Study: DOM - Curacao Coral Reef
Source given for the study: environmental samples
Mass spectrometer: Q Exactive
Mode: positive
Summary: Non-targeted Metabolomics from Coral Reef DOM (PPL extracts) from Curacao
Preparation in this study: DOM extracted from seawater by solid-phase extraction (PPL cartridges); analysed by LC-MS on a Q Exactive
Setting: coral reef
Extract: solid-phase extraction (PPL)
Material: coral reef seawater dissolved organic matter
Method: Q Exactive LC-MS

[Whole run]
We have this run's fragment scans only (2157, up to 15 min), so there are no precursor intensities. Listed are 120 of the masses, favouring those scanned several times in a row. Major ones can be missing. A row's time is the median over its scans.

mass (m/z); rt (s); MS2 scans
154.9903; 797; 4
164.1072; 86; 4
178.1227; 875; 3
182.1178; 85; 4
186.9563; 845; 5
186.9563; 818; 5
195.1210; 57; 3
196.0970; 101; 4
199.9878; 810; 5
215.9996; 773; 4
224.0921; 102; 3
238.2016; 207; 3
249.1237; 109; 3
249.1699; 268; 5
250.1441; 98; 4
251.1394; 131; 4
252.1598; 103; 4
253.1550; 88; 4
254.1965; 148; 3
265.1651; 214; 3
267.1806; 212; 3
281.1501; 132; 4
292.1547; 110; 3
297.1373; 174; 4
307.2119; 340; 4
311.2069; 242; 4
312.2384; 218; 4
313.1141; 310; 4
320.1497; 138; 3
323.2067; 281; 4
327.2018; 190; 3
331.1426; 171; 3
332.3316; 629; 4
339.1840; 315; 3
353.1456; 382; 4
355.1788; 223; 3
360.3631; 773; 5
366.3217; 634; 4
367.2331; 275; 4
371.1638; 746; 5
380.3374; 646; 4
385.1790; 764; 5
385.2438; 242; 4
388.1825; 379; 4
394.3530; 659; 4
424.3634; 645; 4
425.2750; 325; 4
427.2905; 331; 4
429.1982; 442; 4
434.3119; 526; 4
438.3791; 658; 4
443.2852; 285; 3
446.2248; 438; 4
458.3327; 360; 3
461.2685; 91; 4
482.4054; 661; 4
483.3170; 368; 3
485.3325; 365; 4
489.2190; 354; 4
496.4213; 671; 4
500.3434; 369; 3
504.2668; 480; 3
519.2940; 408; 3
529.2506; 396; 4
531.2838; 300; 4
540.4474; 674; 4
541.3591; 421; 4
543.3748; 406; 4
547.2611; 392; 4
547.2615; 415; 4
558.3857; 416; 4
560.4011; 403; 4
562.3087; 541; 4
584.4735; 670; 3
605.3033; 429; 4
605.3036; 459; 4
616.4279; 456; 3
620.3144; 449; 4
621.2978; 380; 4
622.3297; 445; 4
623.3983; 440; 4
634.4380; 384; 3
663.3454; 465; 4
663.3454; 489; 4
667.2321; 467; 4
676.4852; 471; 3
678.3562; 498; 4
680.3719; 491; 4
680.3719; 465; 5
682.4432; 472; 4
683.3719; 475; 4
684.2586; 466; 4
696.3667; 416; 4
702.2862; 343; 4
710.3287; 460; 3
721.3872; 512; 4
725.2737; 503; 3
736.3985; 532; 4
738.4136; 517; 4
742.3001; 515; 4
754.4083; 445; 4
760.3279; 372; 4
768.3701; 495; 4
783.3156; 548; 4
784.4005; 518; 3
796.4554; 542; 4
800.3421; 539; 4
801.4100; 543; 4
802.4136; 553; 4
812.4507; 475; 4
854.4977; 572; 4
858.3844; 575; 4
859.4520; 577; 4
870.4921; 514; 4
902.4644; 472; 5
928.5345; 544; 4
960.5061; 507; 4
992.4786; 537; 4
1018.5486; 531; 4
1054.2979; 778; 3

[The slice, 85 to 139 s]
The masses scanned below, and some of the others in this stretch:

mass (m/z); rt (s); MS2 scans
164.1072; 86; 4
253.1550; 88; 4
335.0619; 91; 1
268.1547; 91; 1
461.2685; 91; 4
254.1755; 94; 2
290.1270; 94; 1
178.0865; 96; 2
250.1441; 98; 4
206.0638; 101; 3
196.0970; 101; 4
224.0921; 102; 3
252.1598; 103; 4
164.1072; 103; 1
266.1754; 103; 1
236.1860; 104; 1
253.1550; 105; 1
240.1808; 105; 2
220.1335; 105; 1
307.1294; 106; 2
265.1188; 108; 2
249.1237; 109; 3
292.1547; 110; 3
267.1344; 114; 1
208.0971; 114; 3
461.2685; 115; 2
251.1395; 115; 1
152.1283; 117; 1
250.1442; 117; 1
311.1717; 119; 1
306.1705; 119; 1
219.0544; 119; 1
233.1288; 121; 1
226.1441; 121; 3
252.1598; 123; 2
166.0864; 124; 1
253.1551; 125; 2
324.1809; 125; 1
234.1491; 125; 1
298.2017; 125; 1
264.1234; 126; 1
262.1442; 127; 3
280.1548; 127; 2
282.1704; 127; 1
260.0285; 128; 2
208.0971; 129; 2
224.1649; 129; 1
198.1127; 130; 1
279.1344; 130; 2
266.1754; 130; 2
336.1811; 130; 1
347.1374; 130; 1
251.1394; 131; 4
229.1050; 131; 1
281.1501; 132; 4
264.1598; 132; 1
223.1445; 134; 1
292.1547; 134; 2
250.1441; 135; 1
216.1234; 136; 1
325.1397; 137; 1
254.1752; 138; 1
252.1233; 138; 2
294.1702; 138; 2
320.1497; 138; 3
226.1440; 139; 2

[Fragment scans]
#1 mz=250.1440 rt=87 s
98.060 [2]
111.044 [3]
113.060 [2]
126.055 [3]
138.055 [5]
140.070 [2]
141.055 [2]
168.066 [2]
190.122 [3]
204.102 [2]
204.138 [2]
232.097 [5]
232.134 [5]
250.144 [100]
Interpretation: Composition C14H20NO3+; not identified further. (p = 0.95).
Assigned peaks: 250.144 = C14H20NO3+ precursor; 232.134 = C14H18NO2+; 204.138 = C13H18NO+; 204.102 = C12H14NO2+; 190.122 = C12H16NO+; 168.066 = C8H10NO3+; 141.055 = C7H9O3+; 140.070 = C7H10NO2+; 138.055 = C7H8NO2+; 126.055 = C6H8NO2+; 113.060 = C6H9O2+; 111.044 = C6H7O2+; 98.060 = C5H8NO+

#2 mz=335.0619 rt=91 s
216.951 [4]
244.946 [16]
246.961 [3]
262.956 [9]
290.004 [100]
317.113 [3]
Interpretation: Precursor loses C2H7N to 290.004. Tentative formulas, best first: C16H16ClN2O2S+, score 0.82. If right, neutral C16H15ClN2O2S, [M+H]+. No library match.

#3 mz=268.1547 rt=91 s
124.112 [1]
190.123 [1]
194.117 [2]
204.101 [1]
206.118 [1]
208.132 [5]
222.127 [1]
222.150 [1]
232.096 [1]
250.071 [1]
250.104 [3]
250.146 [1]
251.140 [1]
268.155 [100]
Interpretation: Ion formula probably C14H22NO4+.

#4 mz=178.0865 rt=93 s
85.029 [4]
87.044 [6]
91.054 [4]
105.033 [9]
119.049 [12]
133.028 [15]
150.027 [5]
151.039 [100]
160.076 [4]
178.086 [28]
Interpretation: Ion formula probably C10H12NO2+.

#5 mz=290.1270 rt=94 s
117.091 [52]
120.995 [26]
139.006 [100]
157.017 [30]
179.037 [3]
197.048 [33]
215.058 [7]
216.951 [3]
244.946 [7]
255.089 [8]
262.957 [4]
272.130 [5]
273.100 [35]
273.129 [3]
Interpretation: Precursor loses NH3 to 273.100. Small ions: 117.091 C6H13O2+. Tentative formulas, best first: C11H21N3O4P+, score 0.33; C12H21ClN3O3+, score 0.16. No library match.

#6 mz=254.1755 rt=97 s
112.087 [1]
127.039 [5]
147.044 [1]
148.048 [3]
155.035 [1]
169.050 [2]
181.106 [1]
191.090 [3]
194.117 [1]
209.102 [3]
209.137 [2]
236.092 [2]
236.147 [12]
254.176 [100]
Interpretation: Ion formula probably C14H24NO3+. This scan alone may not settle the call.

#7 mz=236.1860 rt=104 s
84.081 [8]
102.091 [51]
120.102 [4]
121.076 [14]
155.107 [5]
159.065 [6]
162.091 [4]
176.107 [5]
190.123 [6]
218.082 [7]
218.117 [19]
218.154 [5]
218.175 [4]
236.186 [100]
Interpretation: Ion C11H26NO4+, likely [M+H]+ of C11H25NO4; structure open. (p = 0.80).
Assigned peaks: 236.186 = C11H26NO4+ precursor; 218.175 = C11H24NO3+; 155.107 = C9H15O2+; 120.102 = C5H14NO2+; 102.091 = C5H12NO+; 84.081 = C5H10N+

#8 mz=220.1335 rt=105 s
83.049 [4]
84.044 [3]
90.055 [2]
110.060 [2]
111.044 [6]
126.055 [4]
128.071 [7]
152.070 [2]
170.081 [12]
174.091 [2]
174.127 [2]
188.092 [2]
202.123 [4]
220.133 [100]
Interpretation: Ion C13H18NO2+, likely [M+H]+ of C13H17NO2; structure open. (p = 0.77).
Assigned peaks: 220.133 = C13H18NO2+ precursor; 202.123 = C13H16NO+; 174.127 = C12H16N+; 174.091 = C11H12NO+; 152.070 = C8H10NO2+; 128.071 = C6H10NO2+; 126.055 = C6H8NO2+; 111.044 = C6H7O2+; 110.060 = C6H8NO+; 90.055 = C3H8NO2+; 84.044 = C4H6NO+; 83.049 = C5H7O+

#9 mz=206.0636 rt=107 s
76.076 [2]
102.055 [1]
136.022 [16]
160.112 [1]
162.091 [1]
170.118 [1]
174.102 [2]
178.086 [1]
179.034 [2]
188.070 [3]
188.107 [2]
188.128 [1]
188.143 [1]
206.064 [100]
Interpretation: Small ions: 76.076 C3H10NO+. Tentative formulas, best first: C11H12NOS+, score 0.42. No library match.

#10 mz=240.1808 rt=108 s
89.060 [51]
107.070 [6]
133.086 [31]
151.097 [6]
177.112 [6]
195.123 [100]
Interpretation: [M+NH4]+ of C10H22O5, probably 3,6,9,12-Tetraoxatetradecan-1-ol, CCOCCOCCOCCOCCO. (p = 0.73). Class: Organooxygen compounds.
Structure candidates for C10H22O5 [M+NH4]+, most likely first: 73% 3,6,9,12-Tetraoxatetradecan-1-ol, CCOCCOCCOCCOCCO; 27% none of these
Assigned peaks: 195.123 = C8H19O5+; 177.112 = C8H17O4+; 151.097 = C6H15O4+ (piece *OCCOCCOCCO); 107.070 = C4H11O3+ (piece *OCCOCCO); 89.060 = C4H9O2+

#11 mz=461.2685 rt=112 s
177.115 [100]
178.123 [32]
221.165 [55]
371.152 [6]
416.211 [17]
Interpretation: Precursor loses C2H7N to 416.211. Tentative formulas, best first: C22H41N2O6S+, score 0.46. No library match.

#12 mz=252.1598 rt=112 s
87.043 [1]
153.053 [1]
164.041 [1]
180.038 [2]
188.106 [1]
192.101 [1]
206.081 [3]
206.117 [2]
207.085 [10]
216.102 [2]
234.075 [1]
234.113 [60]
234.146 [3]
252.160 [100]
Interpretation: Composition C14H22NO3+; not identified further. This ion alone may not settle the call.

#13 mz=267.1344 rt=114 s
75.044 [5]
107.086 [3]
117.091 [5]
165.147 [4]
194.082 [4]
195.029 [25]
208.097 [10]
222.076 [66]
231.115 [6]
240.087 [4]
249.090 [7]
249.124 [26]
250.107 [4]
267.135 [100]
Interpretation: Ion formula probably C13H19N2O4+. (p = 0.51).
Assigned peaks: 267.135 = C13H19N2O4+ precursor; 250.107 = C13H16NO4+; 249.124 = C13H17N2O3+; 222.076 = C11H12NO4+; 208.097 = C11H14NO3+; 194.082 = C10H12NO3+; 117.091 = C6H13O2+; 107.086 = C8H11+; 75.044 = C3H7O2+

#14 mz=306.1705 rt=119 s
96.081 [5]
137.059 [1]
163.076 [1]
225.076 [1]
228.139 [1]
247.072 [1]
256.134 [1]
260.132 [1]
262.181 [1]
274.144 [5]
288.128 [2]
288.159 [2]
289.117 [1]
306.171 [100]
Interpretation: Ion C17H24NO4+, likely [M+H]+ of C17H23NO4; structure open. (p = 0.81).
Assigned peaks: 306.171 = C17H24NO4+ precursor; 288.159 = C17H22NO3+; 274.144 = C16H20NO3+; 262.181 = C16H24NO2+; 256.134 = C16H18NO2+; 228.139 = C15H18NO+; 163.076 = C10H11O2+; 137.059 = C8H9O2+; 96.081 = C6H10N+

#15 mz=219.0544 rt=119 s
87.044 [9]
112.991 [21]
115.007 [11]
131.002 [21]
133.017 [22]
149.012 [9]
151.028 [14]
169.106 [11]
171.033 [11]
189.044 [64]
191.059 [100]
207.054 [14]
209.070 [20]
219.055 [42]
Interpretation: Reads as calcium adduct ion (CaC7H15O5+). (p = 0.96)

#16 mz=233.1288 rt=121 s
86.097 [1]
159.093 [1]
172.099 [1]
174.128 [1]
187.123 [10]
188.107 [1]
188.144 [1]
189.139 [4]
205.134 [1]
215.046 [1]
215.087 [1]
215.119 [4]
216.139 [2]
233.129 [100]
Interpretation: Ion C13H17N2O2+, likely [M+H]+ of C13H16N2O2; structure open. (p = 0.86).
Assigned peaks: 233.129 = C13H17N2O2+ precursor; 215.119 = C13H15N2O+; 205.134 = C12H17N2O+; 189.139 = C12H17N2+; 188.107 = C12H14NO+; 187.123 = C12H15N2+; 174.128 = C12H16N+; 159.093 = C10H11N2+; 86.097 = C5H12N+

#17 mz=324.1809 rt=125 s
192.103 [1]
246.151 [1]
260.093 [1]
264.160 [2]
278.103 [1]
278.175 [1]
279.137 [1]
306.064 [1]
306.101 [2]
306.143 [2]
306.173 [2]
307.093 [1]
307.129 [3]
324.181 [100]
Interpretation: Ion formula probably C17H26NO5+.

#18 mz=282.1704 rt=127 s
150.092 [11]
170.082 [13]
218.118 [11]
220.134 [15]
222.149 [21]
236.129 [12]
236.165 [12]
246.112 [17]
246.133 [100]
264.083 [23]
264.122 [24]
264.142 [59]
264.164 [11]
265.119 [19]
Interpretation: Precursor loses CH2O2 to 236.165, C2H6O to 236.129, C2H4O2 to 222.149. Small ions: 170.082 C8H12NO3+, 150.092 C9H12NO+. No formula scored well. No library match.

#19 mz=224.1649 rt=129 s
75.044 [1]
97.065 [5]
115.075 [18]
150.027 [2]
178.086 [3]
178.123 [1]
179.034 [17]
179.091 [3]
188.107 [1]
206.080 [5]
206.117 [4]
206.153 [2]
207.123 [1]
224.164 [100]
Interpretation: Composition C13H22NO2+; not identified further.

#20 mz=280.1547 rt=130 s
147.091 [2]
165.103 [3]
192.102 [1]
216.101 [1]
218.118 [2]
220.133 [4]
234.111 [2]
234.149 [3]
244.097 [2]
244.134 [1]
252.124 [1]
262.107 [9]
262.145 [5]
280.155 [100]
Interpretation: Ion formula probably C15H22NO4+. (p = 0.80).
Assigned peaks: 280.155 = C15H22NO4+ precursor; 262.145 = C15H20NO3+; 252.124 = C13H18NO4+; 234.149 = C14H20NO2+; 220.133 = C13H18NO2+; 218.118 = C13H16NO2+; 216.101 = C13H14NO2+; 192.102 = C11H14NO2+

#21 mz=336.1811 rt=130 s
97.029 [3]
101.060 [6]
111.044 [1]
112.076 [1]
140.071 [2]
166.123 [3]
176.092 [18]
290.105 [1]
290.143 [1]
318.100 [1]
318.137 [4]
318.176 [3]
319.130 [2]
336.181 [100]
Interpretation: Ion C18H26NO5+, likely [M+H]+ of C18H25NO5; structure open. This scan alone may not settle the call. (p = 0.70).
Structure candidates for C18H25NO5 [M+H]+, most likely first: 23% Senecionine, CC=C1CC(C)C(C)(O)C(=O)OCC2=CCN3CCC(OC1=O)C23; 77% none of these
Assigned peaks: 336.181 = C18H26NO5+ precursor; 176.092 = C7H14NO4+; 166.123 = C10H16NO+; 140.071 = C7H10NO2+; 112.076 = C6H10NO+; 111.044 = C6H7O2+; 101.060 = C5H9O2+; 97.029 = C5H5O2+

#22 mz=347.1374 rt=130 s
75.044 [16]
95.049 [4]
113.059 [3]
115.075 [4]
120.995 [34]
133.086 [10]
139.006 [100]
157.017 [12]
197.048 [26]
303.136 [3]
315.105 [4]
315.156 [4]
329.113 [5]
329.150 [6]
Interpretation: Small ions: 133.086 C6H13O3+, 75.044 C3H7O2+. Tentative formulas, best first: C14H24N2O6P+, score 0.50. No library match.

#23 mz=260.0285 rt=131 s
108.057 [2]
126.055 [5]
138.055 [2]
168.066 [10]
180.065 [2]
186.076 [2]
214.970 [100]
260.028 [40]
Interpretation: Precursor loses C2H7N to 214.970. Tentative formulas, best first: C10H15BrNO2+, score 0.52; C14H8ClFNO+, score 0.11. If right, neutral C10H14BrNO2, [M+H]+. Assuming C10H15BrNO2+: assigned ions: 214.970 C8H8BrO2+, 126.055 C6H8NO2+. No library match.

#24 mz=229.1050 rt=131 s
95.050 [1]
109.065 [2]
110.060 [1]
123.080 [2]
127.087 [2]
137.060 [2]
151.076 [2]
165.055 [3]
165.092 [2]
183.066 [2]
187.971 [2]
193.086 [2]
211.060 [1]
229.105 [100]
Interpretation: Small ions: 127.087 C6H11N2O+, 123.080 C8H11O+, 110.060 C6H8NO+. No formula scored well. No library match.

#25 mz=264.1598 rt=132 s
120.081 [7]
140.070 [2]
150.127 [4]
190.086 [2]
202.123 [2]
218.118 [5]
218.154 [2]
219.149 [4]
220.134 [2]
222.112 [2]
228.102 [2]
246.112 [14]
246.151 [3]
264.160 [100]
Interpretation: Composition C15H22NO3+; not identified further. (p = 0.91).
Assigned peaks: 264.160 = C15H22NO3+ precursor; 222.112 = C12H16NO3+; 220.134 = C13H18NO2+; 218.154 = C14H20NO+; 218.118 = C13H16NO2+; 202.123 = C13H16NO+; 190.086 = C11H12NO2+; 150.127 = C10H16N+; 140.070 = C7H10NO2+; 120.081 = C8H10N+

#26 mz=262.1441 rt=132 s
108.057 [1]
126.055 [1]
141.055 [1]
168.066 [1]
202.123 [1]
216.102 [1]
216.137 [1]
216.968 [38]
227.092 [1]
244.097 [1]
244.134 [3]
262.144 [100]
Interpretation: Composition C15H20NO3+; not identified further. This scan alone may not settle the call.

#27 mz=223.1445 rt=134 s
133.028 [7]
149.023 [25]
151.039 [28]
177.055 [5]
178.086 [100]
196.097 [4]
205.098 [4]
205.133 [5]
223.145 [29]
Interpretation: Ion formula probably C12H19N2O2+. (p = 0.84).
Assigned peaks: 223.145 = C12H19N2O2+ precursor; 205.133 = C12H17N2O+; 178.086 = C10H12NO2+

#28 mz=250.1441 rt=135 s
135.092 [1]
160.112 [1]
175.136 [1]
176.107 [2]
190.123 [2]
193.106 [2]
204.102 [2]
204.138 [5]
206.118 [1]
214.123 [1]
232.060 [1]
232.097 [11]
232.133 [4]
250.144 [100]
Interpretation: Composition C14H20NO3+; not identified further. (p = 1.00).
Assigned peaks: 250.144 = C14H20NO3+ precursor; 232.133 = C14H18NO2+; 214.123 = C14H16NO+; 206.118 = C12H16NO2+; 204.138 = C13H18NO+; 204.102 = C12H14NO2+; 190.123 = C12H16NO+; 176.107 = C11H14NO+; 160.112 = C11H14N+

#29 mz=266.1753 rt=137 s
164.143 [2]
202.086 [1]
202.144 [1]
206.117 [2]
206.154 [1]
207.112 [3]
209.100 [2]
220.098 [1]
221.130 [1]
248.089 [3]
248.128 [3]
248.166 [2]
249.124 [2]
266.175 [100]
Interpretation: Ion formula probably C15H24NO3+.

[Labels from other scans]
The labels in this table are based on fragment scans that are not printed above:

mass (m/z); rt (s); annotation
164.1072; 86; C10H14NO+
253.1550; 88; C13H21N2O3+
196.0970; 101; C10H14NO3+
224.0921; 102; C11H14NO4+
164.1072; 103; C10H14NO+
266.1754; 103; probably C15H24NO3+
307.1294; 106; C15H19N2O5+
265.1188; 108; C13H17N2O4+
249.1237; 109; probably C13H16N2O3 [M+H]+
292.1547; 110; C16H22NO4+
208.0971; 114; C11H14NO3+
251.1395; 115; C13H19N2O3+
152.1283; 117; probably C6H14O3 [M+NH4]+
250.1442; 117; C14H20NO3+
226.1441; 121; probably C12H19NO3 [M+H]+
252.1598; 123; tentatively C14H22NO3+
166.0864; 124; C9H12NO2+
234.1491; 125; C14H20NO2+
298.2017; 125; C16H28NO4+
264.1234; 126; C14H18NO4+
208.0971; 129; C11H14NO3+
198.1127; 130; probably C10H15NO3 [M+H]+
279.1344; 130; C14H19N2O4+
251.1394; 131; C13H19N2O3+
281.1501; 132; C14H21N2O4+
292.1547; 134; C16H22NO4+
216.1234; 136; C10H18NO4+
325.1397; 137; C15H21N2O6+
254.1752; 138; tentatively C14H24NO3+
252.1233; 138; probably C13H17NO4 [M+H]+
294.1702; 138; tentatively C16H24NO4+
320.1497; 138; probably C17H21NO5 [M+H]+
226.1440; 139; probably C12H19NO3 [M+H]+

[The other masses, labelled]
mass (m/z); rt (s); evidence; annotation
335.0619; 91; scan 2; no label
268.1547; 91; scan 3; tentatively C14H22NO4+
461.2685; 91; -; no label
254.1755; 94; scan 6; tentatively C14H24NO3+
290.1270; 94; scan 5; no label
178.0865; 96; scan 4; tentatively C10H12NO2+
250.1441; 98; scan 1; C14H20NO3+
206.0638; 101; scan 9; no label
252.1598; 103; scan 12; probably C14H22NO3+
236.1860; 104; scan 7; probably C11H25NO4 [M+H]+
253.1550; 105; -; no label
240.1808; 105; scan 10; likely 3,6,9,12-Tetraoxatetradecan-1-ol, C10H22O5 [M+NH4]+, usually a lab contaminant
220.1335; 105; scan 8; probably C13H17NO2 [M+H]+
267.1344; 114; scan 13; tentatively C13H19N2O4+
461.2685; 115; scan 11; no label
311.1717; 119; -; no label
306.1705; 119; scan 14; probably C17H23NO4 [M+H]+
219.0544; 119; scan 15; probably a calcium adduct ion
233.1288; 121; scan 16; probably C13H16N2O2 [M+H]+
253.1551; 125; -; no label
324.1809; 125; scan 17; tentatively C17H26NO5+
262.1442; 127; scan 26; probably C15H20NO3+
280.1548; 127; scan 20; tentatively C15H22NO4+
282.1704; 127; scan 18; no label
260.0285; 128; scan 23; no label
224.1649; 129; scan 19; probably C13H22NO2+
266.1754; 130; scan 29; tentatively C15H24NO3+
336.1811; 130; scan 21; probably C18H25NO5 [M+H]+
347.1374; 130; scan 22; no label
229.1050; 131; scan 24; no label
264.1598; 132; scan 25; C15H22NO3+
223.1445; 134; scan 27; tentatively C12H19N2O2+
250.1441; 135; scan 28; C14H20NO3+